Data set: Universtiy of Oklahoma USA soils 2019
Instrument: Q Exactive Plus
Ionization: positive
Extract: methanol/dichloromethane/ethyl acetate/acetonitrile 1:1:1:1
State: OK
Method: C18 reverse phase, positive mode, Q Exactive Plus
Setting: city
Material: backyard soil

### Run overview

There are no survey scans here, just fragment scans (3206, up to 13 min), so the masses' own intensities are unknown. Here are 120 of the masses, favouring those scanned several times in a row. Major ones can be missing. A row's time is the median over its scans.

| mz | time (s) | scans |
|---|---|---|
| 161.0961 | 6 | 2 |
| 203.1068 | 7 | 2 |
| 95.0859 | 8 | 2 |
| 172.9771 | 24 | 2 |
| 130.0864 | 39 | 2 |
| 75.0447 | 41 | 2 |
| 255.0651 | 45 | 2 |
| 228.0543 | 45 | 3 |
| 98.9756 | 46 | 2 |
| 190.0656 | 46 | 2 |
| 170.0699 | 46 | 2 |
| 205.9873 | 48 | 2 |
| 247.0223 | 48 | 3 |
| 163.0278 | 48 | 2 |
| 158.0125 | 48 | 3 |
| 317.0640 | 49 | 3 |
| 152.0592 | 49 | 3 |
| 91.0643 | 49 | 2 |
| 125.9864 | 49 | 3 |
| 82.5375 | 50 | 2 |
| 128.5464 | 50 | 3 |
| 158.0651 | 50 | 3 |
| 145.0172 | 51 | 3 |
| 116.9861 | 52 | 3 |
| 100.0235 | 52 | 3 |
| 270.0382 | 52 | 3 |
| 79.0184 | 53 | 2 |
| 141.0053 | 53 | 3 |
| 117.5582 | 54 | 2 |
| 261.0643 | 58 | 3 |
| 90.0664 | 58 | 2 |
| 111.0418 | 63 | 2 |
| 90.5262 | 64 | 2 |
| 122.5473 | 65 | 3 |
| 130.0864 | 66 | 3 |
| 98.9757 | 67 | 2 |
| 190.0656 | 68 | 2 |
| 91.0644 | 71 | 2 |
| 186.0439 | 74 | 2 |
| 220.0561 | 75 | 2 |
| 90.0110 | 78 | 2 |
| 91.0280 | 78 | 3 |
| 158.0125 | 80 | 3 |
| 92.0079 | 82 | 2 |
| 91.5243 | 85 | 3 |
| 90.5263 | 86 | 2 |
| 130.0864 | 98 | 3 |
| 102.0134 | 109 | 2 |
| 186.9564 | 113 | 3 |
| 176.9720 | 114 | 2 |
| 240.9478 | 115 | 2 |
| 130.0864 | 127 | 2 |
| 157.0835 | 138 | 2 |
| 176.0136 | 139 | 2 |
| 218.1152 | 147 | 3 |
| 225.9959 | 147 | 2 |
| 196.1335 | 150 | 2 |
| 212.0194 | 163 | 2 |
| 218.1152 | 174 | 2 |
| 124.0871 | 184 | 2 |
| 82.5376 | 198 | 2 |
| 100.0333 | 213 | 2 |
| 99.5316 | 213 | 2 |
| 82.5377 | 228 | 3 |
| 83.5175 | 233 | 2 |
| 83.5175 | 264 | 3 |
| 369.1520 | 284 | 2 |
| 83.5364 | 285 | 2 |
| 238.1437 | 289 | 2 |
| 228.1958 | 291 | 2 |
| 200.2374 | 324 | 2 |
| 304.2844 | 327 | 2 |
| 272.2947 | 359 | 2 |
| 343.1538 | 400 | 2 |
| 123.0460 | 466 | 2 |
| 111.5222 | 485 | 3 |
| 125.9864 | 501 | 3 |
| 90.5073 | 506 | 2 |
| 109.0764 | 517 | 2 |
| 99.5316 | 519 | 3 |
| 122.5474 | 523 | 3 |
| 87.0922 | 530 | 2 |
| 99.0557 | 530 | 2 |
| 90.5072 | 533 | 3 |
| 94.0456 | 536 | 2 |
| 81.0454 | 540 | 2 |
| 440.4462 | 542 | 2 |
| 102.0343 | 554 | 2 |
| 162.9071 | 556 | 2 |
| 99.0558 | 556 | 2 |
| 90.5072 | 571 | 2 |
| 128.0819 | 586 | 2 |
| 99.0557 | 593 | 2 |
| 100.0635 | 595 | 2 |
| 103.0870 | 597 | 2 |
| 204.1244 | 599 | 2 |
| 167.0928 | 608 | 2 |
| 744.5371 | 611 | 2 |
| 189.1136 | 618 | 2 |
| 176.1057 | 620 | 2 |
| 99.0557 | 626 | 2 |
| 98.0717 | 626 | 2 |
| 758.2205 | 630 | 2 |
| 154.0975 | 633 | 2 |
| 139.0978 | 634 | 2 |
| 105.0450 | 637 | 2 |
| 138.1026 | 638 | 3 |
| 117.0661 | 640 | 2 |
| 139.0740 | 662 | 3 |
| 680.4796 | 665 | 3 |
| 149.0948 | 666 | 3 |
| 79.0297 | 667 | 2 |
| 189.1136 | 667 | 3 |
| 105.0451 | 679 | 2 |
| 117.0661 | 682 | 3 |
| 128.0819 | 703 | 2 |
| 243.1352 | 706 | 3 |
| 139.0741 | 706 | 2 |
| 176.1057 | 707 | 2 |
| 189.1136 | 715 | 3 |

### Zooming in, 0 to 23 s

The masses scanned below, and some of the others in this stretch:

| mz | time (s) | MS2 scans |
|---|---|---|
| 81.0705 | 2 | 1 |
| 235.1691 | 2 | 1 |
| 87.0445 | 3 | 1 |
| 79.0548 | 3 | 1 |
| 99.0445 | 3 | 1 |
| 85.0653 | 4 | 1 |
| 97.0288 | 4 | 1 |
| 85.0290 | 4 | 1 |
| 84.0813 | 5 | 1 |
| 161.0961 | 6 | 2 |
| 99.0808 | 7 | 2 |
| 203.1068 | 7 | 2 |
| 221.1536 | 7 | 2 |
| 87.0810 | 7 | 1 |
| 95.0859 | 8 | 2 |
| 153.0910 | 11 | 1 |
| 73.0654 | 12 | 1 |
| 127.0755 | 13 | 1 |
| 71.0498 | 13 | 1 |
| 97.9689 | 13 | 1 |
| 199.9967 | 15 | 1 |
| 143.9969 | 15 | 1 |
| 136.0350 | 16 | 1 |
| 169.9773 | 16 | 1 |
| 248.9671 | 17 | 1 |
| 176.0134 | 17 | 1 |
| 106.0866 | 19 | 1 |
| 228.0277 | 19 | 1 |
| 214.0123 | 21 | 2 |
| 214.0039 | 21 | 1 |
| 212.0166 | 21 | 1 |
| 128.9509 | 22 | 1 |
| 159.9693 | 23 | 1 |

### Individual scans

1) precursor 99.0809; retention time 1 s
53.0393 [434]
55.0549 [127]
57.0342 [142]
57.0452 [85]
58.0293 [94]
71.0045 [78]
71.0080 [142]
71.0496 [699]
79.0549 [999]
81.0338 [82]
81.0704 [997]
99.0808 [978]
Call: Composition C6H11O+; not identified further. Class: Organooxygen compounds.
Peaks:
99.0808 precursor
81.0704 C6H9+
71.0496 C4H7O+
57.0342 C3H5O+
55.0549 C4H7+
53.0393 C4H5+

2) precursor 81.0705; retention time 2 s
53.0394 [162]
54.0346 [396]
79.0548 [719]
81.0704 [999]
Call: Composition C6H9+; not identified further. A better scan would help confirm this.

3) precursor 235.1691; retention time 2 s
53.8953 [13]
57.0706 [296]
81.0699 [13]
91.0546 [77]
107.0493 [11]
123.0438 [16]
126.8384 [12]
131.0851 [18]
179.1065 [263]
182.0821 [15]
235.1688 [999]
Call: Tentatively 3,5-Ditert-butyl-4-hydroxybenzaldehyde, CC(C)(C)c1cc(C=O)cc(C(C)(C)C)c1O or a related isomer (C15H22O2, [M+H]+).
Candidates for C15H22O2 [M+H]+, with the chance of each:
3,5-Ditert-butyl-4-hydroxybenzaldehyde, CC(C)(C)c1cc(C=O)cc(C(C)(C)C)c1O: 43%
3,5-Di-tert-butylsalicylaldehyde, CC(C)(C)c1cc(C=O)c(O)c(C(C)(C)C)c1: 6%
other: 51%
Peaks:
235.1688 precursor
179.1065 C11H15O2+
131.0851 C10H11+
123.0438 C7H7O2+
91.0546 C7H7+
81.0699 C6H9+
57.0706 C4H9+

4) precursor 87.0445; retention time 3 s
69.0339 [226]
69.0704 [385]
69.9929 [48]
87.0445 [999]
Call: Composition C4H7O2+; not identified further. A better scan would help confirm this.

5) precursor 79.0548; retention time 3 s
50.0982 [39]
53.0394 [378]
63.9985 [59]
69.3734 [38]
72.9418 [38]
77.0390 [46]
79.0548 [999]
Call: Likely formula C6H8O ([M+H-H2O]+, ion C6H7+). A better scan would help confirm this.
Candidates for C6H8O [M+H-H2O]+, with the chance of each:
2,5-Dimethylfuran, Cc1ccc(C)o1: 26%
other: 74%
Peaks:
79.0548 precursor
53.0394 C4H5+

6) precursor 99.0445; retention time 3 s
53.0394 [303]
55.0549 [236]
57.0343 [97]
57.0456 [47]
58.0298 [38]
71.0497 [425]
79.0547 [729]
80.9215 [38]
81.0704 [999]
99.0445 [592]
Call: Likely formula C5H6O2 ([M+H]+, ion C5H7O2+).

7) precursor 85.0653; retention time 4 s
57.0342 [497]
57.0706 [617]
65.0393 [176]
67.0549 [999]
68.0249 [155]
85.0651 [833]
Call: Likely formula C5H8O ([M+H]+, ion C5H9O+).
Candidates for C5H8O [M+H]+, with the chance of each:
2-Pentenal, CCC=CC=O: 32%
2-methylbicyclo[1.1.0]butan-1-ol, CC1C2CC12O: 8%
Ethyl vinyl ketone, C=CC(=O)CC: 7%
pent-3-en-2-one, CC=CC(C)=O: 6%
3-Methyl-2-butenal, CC(C)=CC=O: 6%
other: 41%
Peaks:
85.0651 precursor
67.0549 C5H7+
57.0706 C4H9+
57.0342 C3H5O+

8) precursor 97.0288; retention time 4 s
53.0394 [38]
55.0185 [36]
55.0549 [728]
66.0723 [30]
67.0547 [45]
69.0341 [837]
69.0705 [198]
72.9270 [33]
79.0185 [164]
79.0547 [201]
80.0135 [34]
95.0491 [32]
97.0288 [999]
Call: Likely formula C5H4O2 ([M+H]+, ion C5H5O2+).

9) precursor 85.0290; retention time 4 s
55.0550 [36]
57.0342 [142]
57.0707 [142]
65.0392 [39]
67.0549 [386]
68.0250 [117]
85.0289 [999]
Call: Likely formula C4H4O2 ([M+H]+, ion C4H5O2+).

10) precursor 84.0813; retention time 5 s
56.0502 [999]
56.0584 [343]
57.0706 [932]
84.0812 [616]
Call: Likely formula C5H9N ([M+H]+, ion C5H10N+).
Candidates for C5H9N [M+H]+, with the chance of each:
Pentanenitrile, CCCCC#N: 32%
2-Methylbutyronitrile, CCC(C)C#N: 21%
Isovaleronitrile, CC(C)CC#N: 6%
3-methyl-1-azabicyclo[2.1.0]pentane, CC1CN2CC12: 6%
3-ethyl-2-methyl-2H-azirine, CCC1=NC1C: 4%
other: 31%
Peaks:
84.0812 precursor
57.0706 C4H9+
56.0502 C3H6N+

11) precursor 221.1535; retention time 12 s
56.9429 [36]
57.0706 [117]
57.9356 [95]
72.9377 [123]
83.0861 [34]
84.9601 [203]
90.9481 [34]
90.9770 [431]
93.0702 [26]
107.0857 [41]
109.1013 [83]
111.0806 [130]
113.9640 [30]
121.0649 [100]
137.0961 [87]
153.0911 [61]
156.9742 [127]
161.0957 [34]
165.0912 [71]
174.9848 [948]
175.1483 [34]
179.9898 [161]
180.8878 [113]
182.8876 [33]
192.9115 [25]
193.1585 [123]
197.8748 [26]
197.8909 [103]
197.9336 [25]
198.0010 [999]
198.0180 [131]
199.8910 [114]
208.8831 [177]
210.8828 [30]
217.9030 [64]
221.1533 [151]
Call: Composition C14H21O2+; not identified further. A better scan would help confirm this. Much of the strong signal is not assigned to this ion.

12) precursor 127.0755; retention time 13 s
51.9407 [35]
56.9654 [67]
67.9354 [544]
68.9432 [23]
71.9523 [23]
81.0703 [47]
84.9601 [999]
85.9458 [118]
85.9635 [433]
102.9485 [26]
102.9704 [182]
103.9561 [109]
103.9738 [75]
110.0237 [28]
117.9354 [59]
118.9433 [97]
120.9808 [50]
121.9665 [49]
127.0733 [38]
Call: Composition C7H11O2+; not identified further. A better scan would help confirm this. Much of the strong signal is not assigned to this ion.

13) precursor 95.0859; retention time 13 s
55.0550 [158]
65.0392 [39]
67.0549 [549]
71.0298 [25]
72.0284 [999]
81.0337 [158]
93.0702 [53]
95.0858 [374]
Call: Ion formula probably C7H11+.

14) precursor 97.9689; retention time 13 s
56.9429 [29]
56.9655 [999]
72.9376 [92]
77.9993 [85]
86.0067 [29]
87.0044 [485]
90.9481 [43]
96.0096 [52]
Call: Likely inorganic or metal-containing ion.

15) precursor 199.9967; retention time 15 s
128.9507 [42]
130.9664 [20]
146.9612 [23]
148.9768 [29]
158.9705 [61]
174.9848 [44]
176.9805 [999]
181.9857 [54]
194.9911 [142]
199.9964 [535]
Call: Likely inorganic or metal-containing ion.

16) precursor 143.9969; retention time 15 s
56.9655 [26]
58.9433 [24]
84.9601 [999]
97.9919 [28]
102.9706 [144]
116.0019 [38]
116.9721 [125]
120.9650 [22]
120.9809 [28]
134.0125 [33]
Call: Likely inorganic or metal-containing ion.

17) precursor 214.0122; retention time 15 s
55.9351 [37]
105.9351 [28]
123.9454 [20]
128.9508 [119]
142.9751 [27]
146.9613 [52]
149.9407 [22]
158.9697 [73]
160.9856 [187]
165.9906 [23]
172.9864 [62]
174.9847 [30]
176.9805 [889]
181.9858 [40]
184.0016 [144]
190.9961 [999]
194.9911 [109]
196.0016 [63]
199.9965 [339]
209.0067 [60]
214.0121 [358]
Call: Likely inorganic or metal-containing ion.

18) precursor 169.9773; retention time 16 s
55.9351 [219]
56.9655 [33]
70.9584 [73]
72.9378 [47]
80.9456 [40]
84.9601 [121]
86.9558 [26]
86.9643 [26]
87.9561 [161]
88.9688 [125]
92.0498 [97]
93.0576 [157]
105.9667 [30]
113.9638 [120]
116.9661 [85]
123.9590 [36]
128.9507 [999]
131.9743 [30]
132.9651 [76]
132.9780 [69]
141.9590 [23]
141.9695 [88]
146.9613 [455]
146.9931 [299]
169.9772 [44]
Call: Likely inorganic or metal-containing ion.

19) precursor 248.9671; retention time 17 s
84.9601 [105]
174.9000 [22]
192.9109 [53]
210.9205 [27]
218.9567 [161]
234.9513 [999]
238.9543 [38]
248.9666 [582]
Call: Likely inorganic or metal-containing ion.

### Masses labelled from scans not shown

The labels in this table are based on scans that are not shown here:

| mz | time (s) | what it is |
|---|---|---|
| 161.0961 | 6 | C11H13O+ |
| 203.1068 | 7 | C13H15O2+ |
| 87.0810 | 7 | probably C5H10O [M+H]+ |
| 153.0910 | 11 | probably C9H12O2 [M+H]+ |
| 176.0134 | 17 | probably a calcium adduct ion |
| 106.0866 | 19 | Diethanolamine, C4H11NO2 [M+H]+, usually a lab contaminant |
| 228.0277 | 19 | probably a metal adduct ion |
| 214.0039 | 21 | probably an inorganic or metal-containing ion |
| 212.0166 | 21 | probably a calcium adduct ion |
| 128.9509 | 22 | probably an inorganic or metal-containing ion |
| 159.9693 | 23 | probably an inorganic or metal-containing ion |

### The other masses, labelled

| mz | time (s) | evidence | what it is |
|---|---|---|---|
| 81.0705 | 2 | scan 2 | probably C6H9+ |
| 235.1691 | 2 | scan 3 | tentatively 3,5-Ditert-butyl-4-hydroxybenzaldehyde or an isomer, C15H22O2 [M+H]+, usually a lab contaminant |
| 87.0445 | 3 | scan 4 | probably C4H7O2+ |
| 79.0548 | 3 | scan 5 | probably C6H8O [M+H-H2O]+ |
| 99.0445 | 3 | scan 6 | probably C5H6O2 [M+H]+ |
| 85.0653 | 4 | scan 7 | probably C5H8O [M+H]+ |
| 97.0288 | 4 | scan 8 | probably C5H4O2 [M+H]+ |
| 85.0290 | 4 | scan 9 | probably C4H4O2 [M+H]+ |
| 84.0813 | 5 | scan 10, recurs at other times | probably C5H9N [M+H]+ (perhaps background, or a peak's tail) |
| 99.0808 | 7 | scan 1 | C6H11O+ |
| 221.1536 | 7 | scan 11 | probably C14H21O2+ (the spectrum may be mixed) |
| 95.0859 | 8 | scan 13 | tentatively C7H11+ |
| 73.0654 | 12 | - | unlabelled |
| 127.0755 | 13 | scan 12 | probably C7H11O2+ (the spectrum may be mixed) |
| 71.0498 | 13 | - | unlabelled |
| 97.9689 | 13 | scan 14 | probably an inorganic or metal-containing ion |
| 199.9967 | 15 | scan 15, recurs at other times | probably an inorganic or metal-containing ion (perhaps background, or a peak's tail) |
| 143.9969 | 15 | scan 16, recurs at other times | probably an inorganic or metal-containing ion (perhaps background, or a peak's tail) |
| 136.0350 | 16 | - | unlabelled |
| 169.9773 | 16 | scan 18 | probably an inorganic or metal-containing ion |
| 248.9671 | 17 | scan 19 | probably an inorganic or metal-containing ion |
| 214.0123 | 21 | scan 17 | probably an inorganic or metal-containing ion |